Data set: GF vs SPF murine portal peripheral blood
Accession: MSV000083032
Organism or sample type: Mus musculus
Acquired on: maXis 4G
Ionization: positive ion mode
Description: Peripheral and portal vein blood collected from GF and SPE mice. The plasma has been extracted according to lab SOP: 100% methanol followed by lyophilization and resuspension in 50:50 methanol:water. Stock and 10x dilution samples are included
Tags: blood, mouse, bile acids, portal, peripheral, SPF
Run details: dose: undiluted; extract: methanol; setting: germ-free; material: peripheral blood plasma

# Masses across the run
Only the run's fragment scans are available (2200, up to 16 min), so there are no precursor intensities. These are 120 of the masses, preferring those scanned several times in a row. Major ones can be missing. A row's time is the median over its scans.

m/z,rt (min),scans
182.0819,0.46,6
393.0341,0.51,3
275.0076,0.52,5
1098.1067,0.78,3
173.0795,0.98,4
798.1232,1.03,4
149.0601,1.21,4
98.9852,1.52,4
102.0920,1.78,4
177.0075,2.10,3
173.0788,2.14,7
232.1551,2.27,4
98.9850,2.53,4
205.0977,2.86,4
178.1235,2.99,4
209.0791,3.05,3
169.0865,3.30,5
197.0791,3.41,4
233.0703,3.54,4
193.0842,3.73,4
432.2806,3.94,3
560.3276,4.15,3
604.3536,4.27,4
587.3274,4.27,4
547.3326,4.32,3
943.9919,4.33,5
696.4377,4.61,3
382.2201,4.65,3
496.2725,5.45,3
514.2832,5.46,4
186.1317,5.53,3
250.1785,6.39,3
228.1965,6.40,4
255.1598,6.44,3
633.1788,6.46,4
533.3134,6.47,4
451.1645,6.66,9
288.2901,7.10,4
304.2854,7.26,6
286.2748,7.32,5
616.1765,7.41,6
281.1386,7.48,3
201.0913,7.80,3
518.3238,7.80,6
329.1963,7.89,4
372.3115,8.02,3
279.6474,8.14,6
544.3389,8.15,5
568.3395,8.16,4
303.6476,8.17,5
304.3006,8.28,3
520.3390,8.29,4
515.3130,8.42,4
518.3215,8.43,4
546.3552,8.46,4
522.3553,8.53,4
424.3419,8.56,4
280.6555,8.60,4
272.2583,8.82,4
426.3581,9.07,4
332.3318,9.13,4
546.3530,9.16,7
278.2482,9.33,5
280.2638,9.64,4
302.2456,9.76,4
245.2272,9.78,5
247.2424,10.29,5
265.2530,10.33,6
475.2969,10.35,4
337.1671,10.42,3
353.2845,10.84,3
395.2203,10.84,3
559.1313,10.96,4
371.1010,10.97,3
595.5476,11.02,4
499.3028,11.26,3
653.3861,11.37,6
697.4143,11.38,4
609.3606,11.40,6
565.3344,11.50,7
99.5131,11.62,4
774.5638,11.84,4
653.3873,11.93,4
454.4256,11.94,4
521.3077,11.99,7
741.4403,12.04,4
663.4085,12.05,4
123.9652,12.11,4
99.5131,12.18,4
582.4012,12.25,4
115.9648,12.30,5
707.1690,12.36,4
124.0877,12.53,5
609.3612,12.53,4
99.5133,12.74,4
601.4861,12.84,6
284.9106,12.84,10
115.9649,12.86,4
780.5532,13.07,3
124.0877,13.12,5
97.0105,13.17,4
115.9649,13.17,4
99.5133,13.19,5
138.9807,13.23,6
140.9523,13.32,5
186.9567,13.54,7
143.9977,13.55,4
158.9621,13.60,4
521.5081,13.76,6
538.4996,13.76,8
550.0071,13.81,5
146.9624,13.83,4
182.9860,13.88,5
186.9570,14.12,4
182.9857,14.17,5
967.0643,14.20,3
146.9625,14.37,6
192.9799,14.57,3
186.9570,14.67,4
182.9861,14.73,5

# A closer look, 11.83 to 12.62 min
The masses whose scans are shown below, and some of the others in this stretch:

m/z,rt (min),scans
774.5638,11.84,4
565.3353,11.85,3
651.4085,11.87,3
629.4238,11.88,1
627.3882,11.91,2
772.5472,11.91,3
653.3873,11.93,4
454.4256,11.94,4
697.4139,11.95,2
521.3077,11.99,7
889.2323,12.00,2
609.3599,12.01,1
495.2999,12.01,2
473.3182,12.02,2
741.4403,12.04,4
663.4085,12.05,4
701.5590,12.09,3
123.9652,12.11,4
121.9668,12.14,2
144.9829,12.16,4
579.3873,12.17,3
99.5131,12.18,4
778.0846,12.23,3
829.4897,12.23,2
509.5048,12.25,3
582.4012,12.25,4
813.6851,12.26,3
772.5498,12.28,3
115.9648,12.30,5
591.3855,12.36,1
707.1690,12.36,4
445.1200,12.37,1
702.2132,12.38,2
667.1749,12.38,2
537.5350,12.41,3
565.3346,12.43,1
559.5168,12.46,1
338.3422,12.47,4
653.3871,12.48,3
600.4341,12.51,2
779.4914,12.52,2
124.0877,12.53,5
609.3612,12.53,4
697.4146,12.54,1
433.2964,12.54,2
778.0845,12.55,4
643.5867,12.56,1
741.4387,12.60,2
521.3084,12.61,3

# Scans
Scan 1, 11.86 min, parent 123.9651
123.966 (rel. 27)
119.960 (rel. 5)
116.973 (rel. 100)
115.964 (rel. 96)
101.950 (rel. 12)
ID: Reads as inorganic or metal-containing ion.

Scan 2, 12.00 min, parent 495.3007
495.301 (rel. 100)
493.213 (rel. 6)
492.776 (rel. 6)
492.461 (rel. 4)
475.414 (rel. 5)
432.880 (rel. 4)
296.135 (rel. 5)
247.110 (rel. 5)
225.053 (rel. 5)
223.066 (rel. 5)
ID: Best ion formula, uncertain: C29H45NaO3P+. This ion alone may not settle the call.

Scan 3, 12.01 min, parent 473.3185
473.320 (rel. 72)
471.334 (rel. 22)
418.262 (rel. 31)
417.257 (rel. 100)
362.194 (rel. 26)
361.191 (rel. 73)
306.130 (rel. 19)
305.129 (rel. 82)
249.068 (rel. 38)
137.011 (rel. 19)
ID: Ion formula C29H46O3P+; adduct and structure open. This scan alone may not settle the call.

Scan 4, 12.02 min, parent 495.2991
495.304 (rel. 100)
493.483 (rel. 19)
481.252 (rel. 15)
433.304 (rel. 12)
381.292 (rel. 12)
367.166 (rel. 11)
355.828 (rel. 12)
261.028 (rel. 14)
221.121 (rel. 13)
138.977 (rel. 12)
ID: Best ion formula, uncertain: C29H45NaO3P+. This ion alone may not settle the call.

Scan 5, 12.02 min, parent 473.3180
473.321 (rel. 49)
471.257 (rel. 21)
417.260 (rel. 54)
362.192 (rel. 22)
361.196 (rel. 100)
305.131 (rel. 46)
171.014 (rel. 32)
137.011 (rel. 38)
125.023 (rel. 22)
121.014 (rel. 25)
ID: Ion formula C29H46O3P+; adduct and structure open. This scan alone may not settle the call. Much of the strong signal is not assigned to this ion.

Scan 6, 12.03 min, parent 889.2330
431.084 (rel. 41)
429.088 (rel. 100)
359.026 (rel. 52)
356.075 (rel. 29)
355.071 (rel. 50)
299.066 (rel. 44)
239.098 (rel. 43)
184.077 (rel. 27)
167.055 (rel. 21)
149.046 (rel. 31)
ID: Unassigned.

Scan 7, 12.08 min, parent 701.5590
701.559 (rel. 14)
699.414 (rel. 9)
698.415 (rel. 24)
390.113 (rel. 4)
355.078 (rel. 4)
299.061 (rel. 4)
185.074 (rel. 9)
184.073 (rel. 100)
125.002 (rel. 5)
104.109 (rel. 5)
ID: SM 34:2;O2, C39H77N2O6P, [M+H]+; sphingomyelin by its class-specific fragments.

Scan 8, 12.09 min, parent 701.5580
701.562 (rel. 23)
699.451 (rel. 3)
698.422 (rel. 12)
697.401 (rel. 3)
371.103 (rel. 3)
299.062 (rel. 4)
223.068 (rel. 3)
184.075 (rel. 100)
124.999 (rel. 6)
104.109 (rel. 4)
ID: Level 3: SM 34:2;O2 | C39H77N2O6P | [M+H]+. Sum composition; the individual chains are not resolved.
Peak formulas, by exact mass: 701.562 C39H78N2O6P+ precursor; 184.075 C5H15NO4P+; 124.999 C4HN2O3+

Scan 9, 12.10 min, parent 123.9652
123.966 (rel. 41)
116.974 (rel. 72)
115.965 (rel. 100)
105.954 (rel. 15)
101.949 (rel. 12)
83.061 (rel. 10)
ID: Reads as inorganic or metal-containing ion.

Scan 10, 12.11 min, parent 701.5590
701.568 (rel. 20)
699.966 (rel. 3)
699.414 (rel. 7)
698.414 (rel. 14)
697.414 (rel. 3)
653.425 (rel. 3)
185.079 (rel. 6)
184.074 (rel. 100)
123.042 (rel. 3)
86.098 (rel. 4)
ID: Fragments are those of a sphingomyelin. Mass fits SM 34:2;O2, C39H77N2O6P, as [M+H]+. Sum composition; the individual chains are not resolved.
Peak formulas, by exact mass: 701.568 C39H78N2O6P+ precursor; 184.074 C5H15NO4P+

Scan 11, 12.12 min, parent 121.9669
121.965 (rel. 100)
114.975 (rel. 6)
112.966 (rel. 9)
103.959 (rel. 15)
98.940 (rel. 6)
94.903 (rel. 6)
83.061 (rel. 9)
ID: Reads as inorganic or metal-containing ion.

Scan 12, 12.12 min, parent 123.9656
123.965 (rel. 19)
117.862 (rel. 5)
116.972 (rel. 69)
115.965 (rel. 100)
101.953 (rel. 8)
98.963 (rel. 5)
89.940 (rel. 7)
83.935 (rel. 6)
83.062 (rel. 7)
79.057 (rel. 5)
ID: Reads as inorganic or metal-containing ion.

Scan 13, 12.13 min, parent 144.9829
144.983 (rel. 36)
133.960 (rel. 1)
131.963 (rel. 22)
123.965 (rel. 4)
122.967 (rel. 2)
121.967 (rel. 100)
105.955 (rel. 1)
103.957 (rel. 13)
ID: Reads as inorganic or metal-containing ion. This scan alone may not settle the call.

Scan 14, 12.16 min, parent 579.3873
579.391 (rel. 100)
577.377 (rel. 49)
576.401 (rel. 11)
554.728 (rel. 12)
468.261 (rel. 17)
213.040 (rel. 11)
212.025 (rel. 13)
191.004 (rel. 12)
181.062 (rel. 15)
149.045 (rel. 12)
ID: Unknown.

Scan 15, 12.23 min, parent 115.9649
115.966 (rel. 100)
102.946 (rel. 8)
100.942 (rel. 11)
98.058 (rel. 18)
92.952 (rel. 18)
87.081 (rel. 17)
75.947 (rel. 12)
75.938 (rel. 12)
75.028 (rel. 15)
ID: Reads as inorganic or metal-containing ion. This scan alone may not settle the call.

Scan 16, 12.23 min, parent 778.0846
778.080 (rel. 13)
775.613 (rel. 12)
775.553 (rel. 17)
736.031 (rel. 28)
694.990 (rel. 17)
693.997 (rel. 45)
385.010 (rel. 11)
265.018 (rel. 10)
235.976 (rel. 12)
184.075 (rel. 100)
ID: Not annotated.

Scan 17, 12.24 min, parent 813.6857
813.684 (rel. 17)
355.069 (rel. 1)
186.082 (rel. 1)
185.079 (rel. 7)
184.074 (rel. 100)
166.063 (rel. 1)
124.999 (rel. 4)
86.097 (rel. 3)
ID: Level 3: SM 42:2;O2 | C47H93N2O6P | [M+H]+.
Peak formulas, by exact mass: 813.684 C47H94N2O6P+ precursor; 184.074 C5H15NO4P+; 124.999 C4HN2O3+

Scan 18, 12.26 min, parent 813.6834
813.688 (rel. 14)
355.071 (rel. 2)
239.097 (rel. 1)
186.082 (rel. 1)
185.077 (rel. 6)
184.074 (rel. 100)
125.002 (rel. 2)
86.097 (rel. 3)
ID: SM 42:2;O2, C47H93N2O6P, [M+H]+; sphingomyelin by its class-specific fragments.
Peak formulas, by exact mass: 813.688 C47H94N2O6P+ precursor; 184.074 C5H15NO4P+

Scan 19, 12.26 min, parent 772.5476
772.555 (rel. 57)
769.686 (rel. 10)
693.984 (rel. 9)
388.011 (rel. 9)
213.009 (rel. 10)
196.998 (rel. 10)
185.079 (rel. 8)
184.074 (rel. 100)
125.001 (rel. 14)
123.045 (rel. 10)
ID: A weak lead: PC 34:3;O, C42H78NO9P, [M+H]+.
Peak formulas, by exact mass: 772.555 C42H79NO9P+ precursor; 184.074 C5H15NO4P+; 125.001 C2H6O4P+; 123.045 C7H7O2+

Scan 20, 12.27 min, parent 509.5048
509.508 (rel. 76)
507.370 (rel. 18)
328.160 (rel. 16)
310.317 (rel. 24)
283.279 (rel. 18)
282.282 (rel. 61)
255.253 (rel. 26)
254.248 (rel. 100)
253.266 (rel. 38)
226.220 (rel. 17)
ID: Best ion formula, uncertain: C32H65N2O2+.

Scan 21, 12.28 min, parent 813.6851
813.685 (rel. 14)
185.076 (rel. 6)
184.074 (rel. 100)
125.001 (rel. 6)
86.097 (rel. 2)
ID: [M+H]+ of SM 42:2;O2, C47H93N2O6P.
Peak formulas, by exact mass: 813.685 C47H94N2O6P+ precursor; 184.074 C5H15NO4P+; 125.001 C2H6O4P+

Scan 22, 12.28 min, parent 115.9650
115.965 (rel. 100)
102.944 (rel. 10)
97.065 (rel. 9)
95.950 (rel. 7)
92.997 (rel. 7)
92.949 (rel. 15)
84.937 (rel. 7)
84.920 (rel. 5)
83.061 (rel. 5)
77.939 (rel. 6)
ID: Reads as inorganic or metal-containing ion.

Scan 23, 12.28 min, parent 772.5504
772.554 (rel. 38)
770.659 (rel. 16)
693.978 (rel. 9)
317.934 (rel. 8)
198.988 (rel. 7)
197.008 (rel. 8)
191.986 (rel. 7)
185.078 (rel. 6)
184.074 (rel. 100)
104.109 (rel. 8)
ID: Likely the lipid PC 34:3;O (C42H78NO9P, [M+H]+).
Peak formulas, by exact mass: 772.554 C42H79NO9P+ precursor; 197.008 C8H5O6+; 184.074 C5H15NO4P+

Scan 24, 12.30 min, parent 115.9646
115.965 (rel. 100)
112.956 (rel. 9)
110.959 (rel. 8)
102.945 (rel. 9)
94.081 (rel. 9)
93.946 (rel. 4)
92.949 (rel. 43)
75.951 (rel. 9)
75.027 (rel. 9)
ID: Reads as inorganic or metal-containing ion.

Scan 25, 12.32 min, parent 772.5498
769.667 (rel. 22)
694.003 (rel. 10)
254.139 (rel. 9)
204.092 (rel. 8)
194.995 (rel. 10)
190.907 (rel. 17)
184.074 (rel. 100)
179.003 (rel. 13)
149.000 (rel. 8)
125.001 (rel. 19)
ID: Likely formula C42H78NO9P ([M+H]+, ion C42H79NO9P+). Class: Glycerophospholipids.
Peak formulas, by exact mass: 254.139 C13H20NO4+; 184.074 C5H15NO4P+; 149.000 C4H6O4P+; 125.001 C2H6O4P+

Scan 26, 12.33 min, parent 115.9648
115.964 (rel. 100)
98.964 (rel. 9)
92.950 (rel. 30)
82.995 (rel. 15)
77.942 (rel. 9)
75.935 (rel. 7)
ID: Reads as inorganic or metal-containing ion.

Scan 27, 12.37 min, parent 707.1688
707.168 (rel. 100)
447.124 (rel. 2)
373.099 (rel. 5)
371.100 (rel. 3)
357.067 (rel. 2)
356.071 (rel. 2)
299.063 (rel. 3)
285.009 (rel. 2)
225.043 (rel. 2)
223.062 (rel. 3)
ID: Not annotated.

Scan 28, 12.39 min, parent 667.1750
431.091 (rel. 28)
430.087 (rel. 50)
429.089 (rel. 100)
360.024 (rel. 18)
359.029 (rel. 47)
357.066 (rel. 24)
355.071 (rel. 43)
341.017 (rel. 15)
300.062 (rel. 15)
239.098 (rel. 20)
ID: Reads as siloxane background ion.

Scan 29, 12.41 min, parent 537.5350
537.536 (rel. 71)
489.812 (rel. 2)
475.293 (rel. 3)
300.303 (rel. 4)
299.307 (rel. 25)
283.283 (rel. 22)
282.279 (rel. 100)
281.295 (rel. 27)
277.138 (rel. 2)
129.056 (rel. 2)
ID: Best ion formula, uncertain: C34H69N2O2+. This scan alone may not settle the call.
Ranked candidates for C34H68N2O2 [M+H]+: N-[2-(hexadecanoylamino)ethyl]hexadecanamide, CCCCCCCCCCCCCCCC(=O)NCCNC(=O)CCCCCCCCCCCCCCC (13%); 2-hexyl-N-[2-(2-hexyldecanoylamino)ethyl]decanamide, CCCCCCCCC(CCCCCC)C(=O)NCCNC(=O)C(CCCCCC)CCCCCCCC (4%); none of these (83%)
Peak formulas, by exact mass: 537.536 C34H69N2O2+ precursor; 299.307 C18H39N2O+; 282.279 C18H36NO+

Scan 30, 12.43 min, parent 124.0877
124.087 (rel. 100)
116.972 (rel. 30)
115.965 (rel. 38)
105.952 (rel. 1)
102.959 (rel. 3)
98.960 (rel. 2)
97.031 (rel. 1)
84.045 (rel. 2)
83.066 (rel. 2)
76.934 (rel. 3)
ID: Best ion formula, uncertain: C6H10N3+.

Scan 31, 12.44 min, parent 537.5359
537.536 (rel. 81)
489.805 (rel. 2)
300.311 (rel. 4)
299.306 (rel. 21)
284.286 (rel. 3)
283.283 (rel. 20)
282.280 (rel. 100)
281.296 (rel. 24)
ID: Tentatively N-[2-(hexadecanoylamino)ethyl]hexadecanamide, CCCCCCCCCCCCCCCC(=O)NCCNC(=O)CCCCCCCCCCCCCCC or a related isomer (C34H68N2O2, [M+H]+). Class: Fatty Acyls.
Peak formulas, by exact mass: 537.536 C34H69N2O2+ precursor; 299.306 C18H39N2O+; 282.280 C18H36NO+; 281.296 C18H37N2+

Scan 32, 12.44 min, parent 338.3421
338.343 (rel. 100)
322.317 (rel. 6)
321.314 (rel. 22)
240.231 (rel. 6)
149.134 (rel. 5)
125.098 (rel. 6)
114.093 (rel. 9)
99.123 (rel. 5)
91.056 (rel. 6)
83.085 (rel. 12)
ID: Ion formula C22H44NO+; adduct and structure open.

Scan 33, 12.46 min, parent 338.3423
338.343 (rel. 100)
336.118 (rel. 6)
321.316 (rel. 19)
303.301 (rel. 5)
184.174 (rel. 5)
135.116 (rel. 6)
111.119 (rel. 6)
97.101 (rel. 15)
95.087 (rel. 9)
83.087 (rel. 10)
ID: Likely the lipid FA 22:1 amide (C22H43NO, [M+H]+).

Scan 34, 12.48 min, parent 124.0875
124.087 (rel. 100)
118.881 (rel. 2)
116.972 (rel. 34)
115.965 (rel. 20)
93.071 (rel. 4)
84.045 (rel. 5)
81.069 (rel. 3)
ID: Best ion formula, uncertain: C6H10N3+.

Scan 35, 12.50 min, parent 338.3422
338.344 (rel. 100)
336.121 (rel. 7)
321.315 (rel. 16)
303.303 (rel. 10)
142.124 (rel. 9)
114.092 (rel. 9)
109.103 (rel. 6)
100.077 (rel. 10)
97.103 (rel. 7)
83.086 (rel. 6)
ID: Likely the lipid FA 22:1 amide (C22H43NO, [M+H]+).

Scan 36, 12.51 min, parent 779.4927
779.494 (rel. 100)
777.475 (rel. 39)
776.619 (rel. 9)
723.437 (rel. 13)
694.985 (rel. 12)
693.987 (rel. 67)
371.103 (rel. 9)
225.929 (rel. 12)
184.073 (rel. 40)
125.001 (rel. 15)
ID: Precursor loses C4H8 to 723.437.

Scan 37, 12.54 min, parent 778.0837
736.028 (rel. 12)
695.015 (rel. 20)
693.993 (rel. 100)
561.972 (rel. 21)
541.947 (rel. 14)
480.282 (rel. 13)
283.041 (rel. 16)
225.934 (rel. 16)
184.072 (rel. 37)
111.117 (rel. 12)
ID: Small ions: 111.117 C8H15+.

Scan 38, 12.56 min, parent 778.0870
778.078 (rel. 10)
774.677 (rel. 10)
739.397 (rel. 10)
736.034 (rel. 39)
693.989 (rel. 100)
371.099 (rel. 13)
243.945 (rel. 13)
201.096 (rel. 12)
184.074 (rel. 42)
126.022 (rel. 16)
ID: Not annotated.

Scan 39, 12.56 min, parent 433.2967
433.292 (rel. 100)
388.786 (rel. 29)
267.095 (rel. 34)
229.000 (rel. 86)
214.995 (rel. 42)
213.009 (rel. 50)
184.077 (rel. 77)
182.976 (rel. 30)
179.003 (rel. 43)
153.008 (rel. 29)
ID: Unknown.

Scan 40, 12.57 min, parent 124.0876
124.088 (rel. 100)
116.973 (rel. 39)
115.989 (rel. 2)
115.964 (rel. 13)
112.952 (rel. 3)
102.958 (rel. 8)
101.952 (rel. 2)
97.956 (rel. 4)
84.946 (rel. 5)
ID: Likely formula C6H9N3 ([M+H]+, ion C6H10N3+).

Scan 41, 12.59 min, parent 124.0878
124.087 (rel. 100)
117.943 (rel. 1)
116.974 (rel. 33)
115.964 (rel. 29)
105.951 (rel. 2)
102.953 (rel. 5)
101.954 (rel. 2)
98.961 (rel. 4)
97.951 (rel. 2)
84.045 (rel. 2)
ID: Best ion formula, uncertain: C6H10N3+.

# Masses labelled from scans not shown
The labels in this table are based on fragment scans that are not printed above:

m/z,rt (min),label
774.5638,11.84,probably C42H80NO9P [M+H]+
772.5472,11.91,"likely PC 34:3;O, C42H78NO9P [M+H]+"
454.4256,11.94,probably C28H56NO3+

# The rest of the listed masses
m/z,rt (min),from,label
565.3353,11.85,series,"probably an ethoxylated polymer, in a series with steps of C2H4O"
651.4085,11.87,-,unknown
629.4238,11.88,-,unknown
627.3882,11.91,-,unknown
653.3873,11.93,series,"probably an ethoxylated polymer, in a series with steps of C2H4O"
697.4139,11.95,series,"probably an ethoxylated polymer, in a series with steps of C2H4O"
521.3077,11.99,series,"probably an ethoxylated polymer, in a series with steps of C2H4O"
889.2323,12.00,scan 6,unknown
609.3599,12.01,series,"probably an ethoxylated polymer, in a series with steps of C2H4O"
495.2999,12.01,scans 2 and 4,tentatively C29H45NaO3P+
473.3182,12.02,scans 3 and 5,probably C29H46O3P+
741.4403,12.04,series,"probably an ethoxylated polymer, in a series with steps of C2H4O"
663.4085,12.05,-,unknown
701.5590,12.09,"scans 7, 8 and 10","SM 34:2;O2, C39H77N2O6P [M+H]+"
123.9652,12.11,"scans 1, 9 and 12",probably an inorganic or metal-containing ion
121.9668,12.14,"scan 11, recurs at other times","probably an inorganic or metal-containing ion (perhaps background, or a peak's tail)"
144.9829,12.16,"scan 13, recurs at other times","probably an inorganic or metal-containing ion (perhaps background, or a peak's tail)"
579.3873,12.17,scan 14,unknown
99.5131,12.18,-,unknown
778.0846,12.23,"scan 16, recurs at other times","unknown (perhaps background, or a peak's tail)"
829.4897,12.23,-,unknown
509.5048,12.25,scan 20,tentatively C32H65N2O2+
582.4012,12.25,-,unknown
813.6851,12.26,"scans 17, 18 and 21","SM 42:2;O2, C47H93N2O6P [M+H]+"
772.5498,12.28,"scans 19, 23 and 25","likely PC 34:3;O, C42H78NO9P [M+H]+"
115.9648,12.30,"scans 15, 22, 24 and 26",probably an inorganic or metal-containing ion
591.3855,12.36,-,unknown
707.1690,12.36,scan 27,unknown
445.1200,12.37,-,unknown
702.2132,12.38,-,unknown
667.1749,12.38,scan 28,probably a siloxane background ion
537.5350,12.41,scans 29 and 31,"tentatively N-[2-(hexadecanoylamino)ethyl]hexadecanamide or an isomer, C34H68N2O2 [M+H]+, usually a lab contaminant"
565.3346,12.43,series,"probably an ethoxylated polymer, in a series with steps of C2H4O"
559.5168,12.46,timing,"probably [M+Na]+ of the molecule that gives 537.5350 (tentatively N-[2-(hexadecanoylamino)ethyl]hexadecanamide or an isomer), usually a lab contaminant"
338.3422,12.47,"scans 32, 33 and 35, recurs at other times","likely FA 22:1 amide, C22H43NO [M+H]+, usually a lab contaminant (perhaps background, or a peak's tail)"
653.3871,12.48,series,"probably an ethoxylated polymer, in a series with steps of C2H4O"
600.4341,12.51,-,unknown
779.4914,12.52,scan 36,unknown
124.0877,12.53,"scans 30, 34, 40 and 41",probably C6H9N3 [M+H]+
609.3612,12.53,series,"probably an ethoxylated polymer, in a series with steps of C2H4O"
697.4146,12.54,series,"probably an ethoxylated polymer, in a series with steps of C2H4O"
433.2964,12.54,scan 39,unknown
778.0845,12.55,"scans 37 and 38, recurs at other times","unknown (perhaps background, or a peak's tail)"
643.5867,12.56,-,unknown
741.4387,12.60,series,"probably an ethoxylated polymer, in a series with steps of C2H4O"
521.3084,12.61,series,"probably an ethoxylated polymer, in a series with steps of C2H4O"

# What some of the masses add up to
- At 12.41 min, 2 masses probably come from one molecule, tentatively N-[2-(hexadecanoylamino)ethyl]hexadecanamide or an isomer (C34H68N2O2), usually a lab contaminant: 537.5350 [M+H]+ and 559.5168 [M+Na]+.